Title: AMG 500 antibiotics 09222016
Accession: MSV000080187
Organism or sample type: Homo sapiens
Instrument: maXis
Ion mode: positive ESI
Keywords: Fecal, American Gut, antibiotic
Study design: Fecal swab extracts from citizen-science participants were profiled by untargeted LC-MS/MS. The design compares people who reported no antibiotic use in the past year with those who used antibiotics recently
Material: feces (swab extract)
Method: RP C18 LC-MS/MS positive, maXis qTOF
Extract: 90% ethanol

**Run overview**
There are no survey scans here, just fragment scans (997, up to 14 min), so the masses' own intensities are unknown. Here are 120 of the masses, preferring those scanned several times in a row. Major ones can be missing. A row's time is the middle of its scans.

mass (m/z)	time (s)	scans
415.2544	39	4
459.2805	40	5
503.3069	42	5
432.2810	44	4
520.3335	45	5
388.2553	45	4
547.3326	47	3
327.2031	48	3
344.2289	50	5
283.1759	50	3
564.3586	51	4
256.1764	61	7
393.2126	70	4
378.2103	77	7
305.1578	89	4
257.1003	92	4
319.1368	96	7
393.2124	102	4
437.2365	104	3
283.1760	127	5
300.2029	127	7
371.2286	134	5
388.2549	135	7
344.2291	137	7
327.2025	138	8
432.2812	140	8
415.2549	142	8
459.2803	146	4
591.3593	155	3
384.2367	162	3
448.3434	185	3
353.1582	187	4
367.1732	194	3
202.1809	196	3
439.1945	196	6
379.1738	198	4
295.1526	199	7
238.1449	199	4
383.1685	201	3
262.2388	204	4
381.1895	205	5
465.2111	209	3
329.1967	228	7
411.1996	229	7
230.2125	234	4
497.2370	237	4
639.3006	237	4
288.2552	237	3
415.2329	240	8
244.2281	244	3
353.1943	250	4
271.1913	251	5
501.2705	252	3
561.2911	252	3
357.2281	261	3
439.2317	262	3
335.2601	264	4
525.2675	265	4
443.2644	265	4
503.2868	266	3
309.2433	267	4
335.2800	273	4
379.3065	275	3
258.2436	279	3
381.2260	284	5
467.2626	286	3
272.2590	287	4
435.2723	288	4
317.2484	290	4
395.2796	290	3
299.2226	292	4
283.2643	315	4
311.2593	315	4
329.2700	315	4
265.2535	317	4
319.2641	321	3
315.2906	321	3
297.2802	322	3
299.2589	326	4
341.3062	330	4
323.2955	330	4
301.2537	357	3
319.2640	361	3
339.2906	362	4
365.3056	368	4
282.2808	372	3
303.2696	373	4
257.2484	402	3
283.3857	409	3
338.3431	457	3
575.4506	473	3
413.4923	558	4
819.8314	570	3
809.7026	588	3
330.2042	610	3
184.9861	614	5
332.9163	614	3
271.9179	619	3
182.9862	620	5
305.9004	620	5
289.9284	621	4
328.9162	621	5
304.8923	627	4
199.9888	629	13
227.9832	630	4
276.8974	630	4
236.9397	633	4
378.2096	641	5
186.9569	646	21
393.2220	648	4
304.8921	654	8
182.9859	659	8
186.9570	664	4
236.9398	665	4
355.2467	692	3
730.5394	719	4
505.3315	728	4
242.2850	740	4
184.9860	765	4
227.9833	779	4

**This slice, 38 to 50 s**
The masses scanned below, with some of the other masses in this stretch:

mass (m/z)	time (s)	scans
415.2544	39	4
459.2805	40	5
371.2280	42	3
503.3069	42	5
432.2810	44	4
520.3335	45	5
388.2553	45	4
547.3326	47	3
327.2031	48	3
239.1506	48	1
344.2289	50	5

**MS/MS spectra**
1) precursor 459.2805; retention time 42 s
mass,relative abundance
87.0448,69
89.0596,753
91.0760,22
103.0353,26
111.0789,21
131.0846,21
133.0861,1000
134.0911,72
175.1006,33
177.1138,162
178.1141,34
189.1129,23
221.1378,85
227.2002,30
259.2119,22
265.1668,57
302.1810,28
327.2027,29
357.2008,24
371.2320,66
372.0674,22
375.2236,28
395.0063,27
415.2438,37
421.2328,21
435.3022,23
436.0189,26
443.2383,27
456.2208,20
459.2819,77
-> [M+H]+ of C20H42O11, probably decaethylene glycol, OCCOCCOCCOCCOCCOCCOCCOCCOCCOCCO. A better scan would help confirm this.
Possible structures for C20H42O11 [M+H]+ (probability):
- decaethylene glycol, OCCOCCOCCOCCOCCOCCOCCOCCOCCOCCO: 0.77
- none of these: 0.23

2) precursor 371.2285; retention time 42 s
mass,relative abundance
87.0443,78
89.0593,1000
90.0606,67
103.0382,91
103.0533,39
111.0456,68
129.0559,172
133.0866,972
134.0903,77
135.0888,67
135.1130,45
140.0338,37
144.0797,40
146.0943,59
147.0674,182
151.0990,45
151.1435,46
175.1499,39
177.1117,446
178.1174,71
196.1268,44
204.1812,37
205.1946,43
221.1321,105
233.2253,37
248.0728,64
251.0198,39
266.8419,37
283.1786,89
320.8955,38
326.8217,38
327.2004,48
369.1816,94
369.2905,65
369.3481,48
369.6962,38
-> Composition C16H35O9+; not identified further. A better scan would help confirm this.

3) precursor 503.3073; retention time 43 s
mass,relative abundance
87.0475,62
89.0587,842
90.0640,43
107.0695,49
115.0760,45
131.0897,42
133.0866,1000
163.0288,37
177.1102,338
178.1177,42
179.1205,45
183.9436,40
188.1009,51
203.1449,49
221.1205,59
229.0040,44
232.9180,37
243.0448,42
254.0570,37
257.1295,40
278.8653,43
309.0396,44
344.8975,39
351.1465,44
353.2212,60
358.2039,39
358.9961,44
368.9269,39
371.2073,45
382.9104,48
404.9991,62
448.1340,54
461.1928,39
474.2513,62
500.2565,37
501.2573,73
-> Peaks explained: 133.0866 C6H13O3+, 89.0587 C4H9O2+. [M+H]+ of C22H46O12, probably undecaethylene glycol, OCCOCCOCCOCCOCCOCCOCCOCCOCCOCCOCCO. Likely class: Organooxygen compounds.
Possible structures for C22H46O12 [M+H]+ (probability):
- undecaethylene glycol, OCCOCCOCCOCCOCCOCCOCCOCCOCCOCCOCCO: 0.83
- none of these: 0.17

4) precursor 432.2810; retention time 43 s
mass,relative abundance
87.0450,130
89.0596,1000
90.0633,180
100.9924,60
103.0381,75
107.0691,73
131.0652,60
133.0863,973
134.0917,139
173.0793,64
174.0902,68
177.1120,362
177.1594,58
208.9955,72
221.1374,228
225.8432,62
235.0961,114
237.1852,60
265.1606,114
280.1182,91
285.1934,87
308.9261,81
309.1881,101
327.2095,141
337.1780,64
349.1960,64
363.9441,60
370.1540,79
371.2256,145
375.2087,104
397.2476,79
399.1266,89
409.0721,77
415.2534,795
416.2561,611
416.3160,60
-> Mass differences fit NH3 to 415.2534. Assigned ions: 415.2534 C18H39O10+, 177.1120 C8H17O4+, 133.0863 C6H13O3+, 89.0596 C4H9O2+. [M+NH4]+ of C18H38O10, probably Nonaethylene glycol, OCCOCCOCCOCCOCCOCCOCCOCCOCCO. Likely class: Organooxygen compounds.
Possible structures for C18H38O10 [M+NH4]+ (probability):
- Nonaethylene glycol, OCCOCCOCCOCCOCCOCCOCCOCCOCCO: 0.82
- none of these: 0.18

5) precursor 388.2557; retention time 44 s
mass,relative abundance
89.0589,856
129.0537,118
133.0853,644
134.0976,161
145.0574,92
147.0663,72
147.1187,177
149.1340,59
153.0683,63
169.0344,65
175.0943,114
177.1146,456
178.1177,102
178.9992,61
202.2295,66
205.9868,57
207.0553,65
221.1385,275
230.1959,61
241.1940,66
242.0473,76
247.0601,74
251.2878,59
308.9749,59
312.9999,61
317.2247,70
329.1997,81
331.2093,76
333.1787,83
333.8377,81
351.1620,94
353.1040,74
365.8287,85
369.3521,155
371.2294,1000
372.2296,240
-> Mass differences fit NH3 to 371.2294. Ion formula probably C16H38NO9+. A better scan would help confirm this.

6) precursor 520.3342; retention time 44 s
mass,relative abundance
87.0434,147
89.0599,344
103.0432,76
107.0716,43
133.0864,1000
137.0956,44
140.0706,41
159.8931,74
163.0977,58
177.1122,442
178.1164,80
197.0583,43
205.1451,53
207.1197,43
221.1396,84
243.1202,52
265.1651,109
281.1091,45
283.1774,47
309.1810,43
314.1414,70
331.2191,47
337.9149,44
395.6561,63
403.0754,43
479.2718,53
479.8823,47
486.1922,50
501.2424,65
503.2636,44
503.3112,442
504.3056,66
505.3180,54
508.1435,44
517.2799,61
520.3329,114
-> Appears at about the same time as scan 3, and together they fit one molecule, C22H46O12, as [M+H]+ there and [M+NH4]+ here. [M+NH4]+ of C22H46O12, probably undecaethylene glycol, OCCOCCOCCOCCOCCOCCOCCOCCOCCOCCOCCO. A better scan would help confirm this.
Possible structures for C22H46O12 [M+NH4]+ (probability):
- undecaethylene glycol, OCCOCCOCCOCCOCCOCCOCCOCCOCCOCCOCCO: 0.78
- none of these: 0.22

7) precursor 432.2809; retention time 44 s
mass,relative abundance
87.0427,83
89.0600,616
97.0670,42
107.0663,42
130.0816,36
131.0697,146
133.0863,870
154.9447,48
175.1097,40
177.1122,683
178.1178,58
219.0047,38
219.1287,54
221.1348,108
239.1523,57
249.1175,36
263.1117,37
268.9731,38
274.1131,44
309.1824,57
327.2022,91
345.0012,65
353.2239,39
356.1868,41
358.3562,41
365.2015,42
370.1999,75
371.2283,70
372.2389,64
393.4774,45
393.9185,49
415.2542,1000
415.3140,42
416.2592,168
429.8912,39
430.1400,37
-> Mass differences fit NH3 to 415.2542. Assigned ions: 415.2542 C18H39O10+, 133.0863 C6H13O3+. [M+NH4]+ of C18H38O10, probably Nonaethylene glycol, OCCOCCOCCOCCOCCOCCOCCOCCOCCO. Likely class: Organooxygen compounds.
Possible structures for C18H38O10 [M+NH4]+ (probability):
- Nonaethylene glycol, OCCOCCOCCOCCOCCOCCOCCOCCOCCO: 0.83
- none of these: 0.17

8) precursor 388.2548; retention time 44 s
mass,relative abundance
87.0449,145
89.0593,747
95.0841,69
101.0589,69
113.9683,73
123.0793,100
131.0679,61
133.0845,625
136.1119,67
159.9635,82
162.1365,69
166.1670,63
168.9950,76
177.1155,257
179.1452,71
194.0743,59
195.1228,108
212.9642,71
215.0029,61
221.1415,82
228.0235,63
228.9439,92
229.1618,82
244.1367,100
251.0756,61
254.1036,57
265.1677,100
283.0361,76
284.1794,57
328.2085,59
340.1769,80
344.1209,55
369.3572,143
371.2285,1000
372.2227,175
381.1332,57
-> Mass differences fit NH3 to 371.2285. Assigned product ions: 372.2227 C15H34NO9+, 371.2285 C16H35O9+, 195.1228 C8H19O5+, 101.0589 C5H9O2+, 89.0593 C4H9O2+, 87.0449 C4H7O2+. Ion formula probably C16H38NO9+.

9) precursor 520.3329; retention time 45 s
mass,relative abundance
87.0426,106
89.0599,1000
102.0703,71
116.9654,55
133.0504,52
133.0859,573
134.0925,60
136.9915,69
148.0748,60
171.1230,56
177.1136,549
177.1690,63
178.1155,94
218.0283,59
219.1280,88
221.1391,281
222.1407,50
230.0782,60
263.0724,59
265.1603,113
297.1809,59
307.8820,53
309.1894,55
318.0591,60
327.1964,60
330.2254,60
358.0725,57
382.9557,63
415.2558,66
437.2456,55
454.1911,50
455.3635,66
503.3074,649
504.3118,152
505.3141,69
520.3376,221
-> Appears at about the same time as scan 3, and the two masses fit one molecule, C22H46O12, as [M+H]+ there and [M+NH4]+ here. Mass differences fit NH3 to 503.3074. [M+NH4]+ of C22H46O12, probably undecaethylene glycol, OCCOCCOCCOCCOCCOCCOCCOCCOCCOCCOCCO. A better scan would help confirm this.
Possible structures for C22H46O12 [M+NH4]+ (probability):
- undecaethylene glycol, OCCOCCOCCOCCOCCOCCOCCOCCOCCOCCOCCO: 0.78
- none of these: 0.22

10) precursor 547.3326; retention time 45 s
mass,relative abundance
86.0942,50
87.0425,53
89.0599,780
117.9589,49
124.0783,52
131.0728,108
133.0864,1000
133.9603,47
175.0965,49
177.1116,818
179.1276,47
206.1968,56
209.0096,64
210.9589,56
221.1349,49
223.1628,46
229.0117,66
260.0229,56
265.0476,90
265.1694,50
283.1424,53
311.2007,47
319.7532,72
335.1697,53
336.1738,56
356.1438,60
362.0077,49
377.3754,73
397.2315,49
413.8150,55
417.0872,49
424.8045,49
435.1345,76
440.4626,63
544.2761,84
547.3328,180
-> Assigned product ions: 177.1116 C8H17O4+, 175.0965 C8H15O4+, 133.0864 C6H13O3+, 89.0599 C4H9O2+. [M+H]+ of C24H50O13, probably dodecaethylene glycol, OCCOCCOCCOCCOCCOCCOCCOCCOCCOCCOCCOCCO. Likely class: Organooxygen compounds.
Possible structures for C24H50O13 [M+H]+ (probability):
- dodecaethylene glycol, OCCOCCOCCOCCOCCOCCOCCOCCOCCOCCOCCOCCO: 0.83
- none of these: 0.17

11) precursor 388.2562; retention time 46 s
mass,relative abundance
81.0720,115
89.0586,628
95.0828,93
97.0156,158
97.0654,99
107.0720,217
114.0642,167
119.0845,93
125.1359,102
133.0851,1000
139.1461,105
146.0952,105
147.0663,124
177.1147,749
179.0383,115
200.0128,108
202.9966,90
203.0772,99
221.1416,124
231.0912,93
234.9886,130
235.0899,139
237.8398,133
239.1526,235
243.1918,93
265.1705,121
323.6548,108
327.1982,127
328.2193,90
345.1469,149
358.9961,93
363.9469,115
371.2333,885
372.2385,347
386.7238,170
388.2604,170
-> Peaks explained: 265.1705 C18H21N2+, 239.1526 C14H20N2Na+, 119.0845 C9H11+, 97.0654 C6H9O+. Ion formula probably C20H35N3NaO3+.

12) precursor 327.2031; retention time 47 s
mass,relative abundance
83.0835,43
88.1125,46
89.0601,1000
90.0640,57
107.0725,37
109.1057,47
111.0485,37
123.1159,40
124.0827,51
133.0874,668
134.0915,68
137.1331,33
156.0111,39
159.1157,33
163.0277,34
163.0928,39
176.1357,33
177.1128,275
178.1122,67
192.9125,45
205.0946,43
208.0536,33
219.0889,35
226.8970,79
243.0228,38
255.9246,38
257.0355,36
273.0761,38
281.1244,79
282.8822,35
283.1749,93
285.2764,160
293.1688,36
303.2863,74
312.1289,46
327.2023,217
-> Best structure, with high confidence: heptaethylene glycol, OCCOCCOCCOCCOCCOCCOCCO (C14H30O8, [M+H]+). A better scan would help confirm this.
Possible structures for C14H30O8 [M+H]+ (probability):
- heptaethylene glycol, OCCOCCOCCOCCOCCOCCOCCO: 0.93
- none of these: 0.07

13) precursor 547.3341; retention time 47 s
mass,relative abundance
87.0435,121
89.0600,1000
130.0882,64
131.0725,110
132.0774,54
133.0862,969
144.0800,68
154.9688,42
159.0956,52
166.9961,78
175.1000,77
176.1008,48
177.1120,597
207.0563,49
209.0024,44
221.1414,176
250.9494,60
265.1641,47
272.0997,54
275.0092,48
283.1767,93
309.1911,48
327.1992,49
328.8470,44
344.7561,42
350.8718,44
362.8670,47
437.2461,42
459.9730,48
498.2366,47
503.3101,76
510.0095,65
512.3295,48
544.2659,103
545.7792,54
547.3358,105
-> [M+H]+ of C24H50O13, probably dodecaethylene glycol, OCCOCCOCCOCCOCCOCCOCCOCCOCCOCCOCCOCCO.
Possible structures for C24H50O13 [M+H]+ (probability):
- dodecaethylene glycol, OCCOCCOCCOCCOCCOCCOCCOCCOCCOCCOCCOCCO: 0.83
- OCCOCCOCCOCCOCCOCCCCOCCOCCOCCOCCOCCOO: 0.07
- none of these: 0.10

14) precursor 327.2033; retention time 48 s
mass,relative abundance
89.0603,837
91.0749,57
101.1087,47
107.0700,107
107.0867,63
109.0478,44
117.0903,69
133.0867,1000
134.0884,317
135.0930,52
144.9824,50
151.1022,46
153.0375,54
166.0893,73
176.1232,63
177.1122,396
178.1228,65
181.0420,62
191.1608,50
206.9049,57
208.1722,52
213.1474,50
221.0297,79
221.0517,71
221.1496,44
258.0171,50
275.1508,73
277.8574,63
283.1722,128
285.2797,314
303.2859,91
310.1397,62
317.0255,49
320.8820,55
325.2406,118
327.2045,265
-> Best structure, with high confidence: heptaethylene glycol, OCCOCCOCCOCCOCCOCCOCCO (C14H30O8, [M+H]+). A better scan would help confirm this.
Possible structures for C14H30O8 [M+H]+ (probability):
- heptaethylene glycol, OCCOCCOCCOCCOCCOCCOCCO: 0.91
- none of these: 0.09

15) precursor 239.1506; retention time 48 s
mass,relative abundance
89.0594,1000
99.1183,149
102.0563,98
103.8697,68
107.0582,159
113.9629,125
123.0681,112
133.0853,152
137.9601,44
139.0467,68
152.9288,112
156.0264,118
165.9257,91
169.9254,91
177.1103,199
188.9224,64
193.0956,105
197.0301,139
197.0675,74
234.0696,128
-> Ion formula probably C10H23O6+. A better scan would help confirm this.

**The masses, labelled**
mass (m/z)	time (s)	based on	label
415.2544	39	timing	probably [M+H]+ of the molecule that gives 432.2810 (likely Nonaethylene glycol), usually a lab contaminant
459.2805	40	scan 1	likely decaethylene glycol, C20H42O11 [M+H]+, usually a lab contaminant
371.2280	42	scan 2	probably C16H35O9+, in a PEG-type series, so probably a contaminant
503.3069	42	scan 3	likely undecaethylene glycol, C22H46O12 [M+H]+, usually a lab contaminant
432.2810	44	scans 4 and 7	likely Nonaethylene glycol, C18H38O10 [M+NH4]+, usually a lab contaminant
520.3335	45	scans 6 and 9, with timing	probably [M+NH4]+ of the molecule that gives 503.3069 (likely undecaethylene glycol), usually a lab contaminant
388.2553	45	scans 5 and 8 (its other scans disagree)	tentatively C16H38NO9+, in a PEG-type series, so probably a contaminant
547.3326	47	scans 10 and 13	likely dodecaethylene glycol, C24H50O13 [M+H]+, usually a lab contaminant
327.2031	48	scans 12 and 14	likely heptaethylene glycol, C14H30O8 [M+H]+, usually a lab contaminant
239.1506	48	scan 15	tentatively C10H23O6+, in a PEG-type series, so probably a contaminant
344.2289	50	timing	probably [M+NH4]+ of the molecule that gives 327.2031 (likely heptaethylene glycol), usually a lab contaminant

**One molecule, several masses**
- At 42 s, 2 masses probably come from one molecule, likely undecaethylene glycol (C22H46O12), usually a lab contaminant: 503.3069 [M+H]+ and 520.3335 [M+NH4]+.
- At 44 s, 2 masses probably come from one molecule, likely Nonaethylene glycol (C18H38O10), usually a lab contaminant: 432.2810 [M+NH4]+ and 415.2544 [M+H]+.
- At 48 s, 2 masses probably come from one molecule, likely heptaethylene glycol (C14H30O8), usually a lab contaminant: 327.2031 [M+H]+ and 344.2289 [M+NH4]+.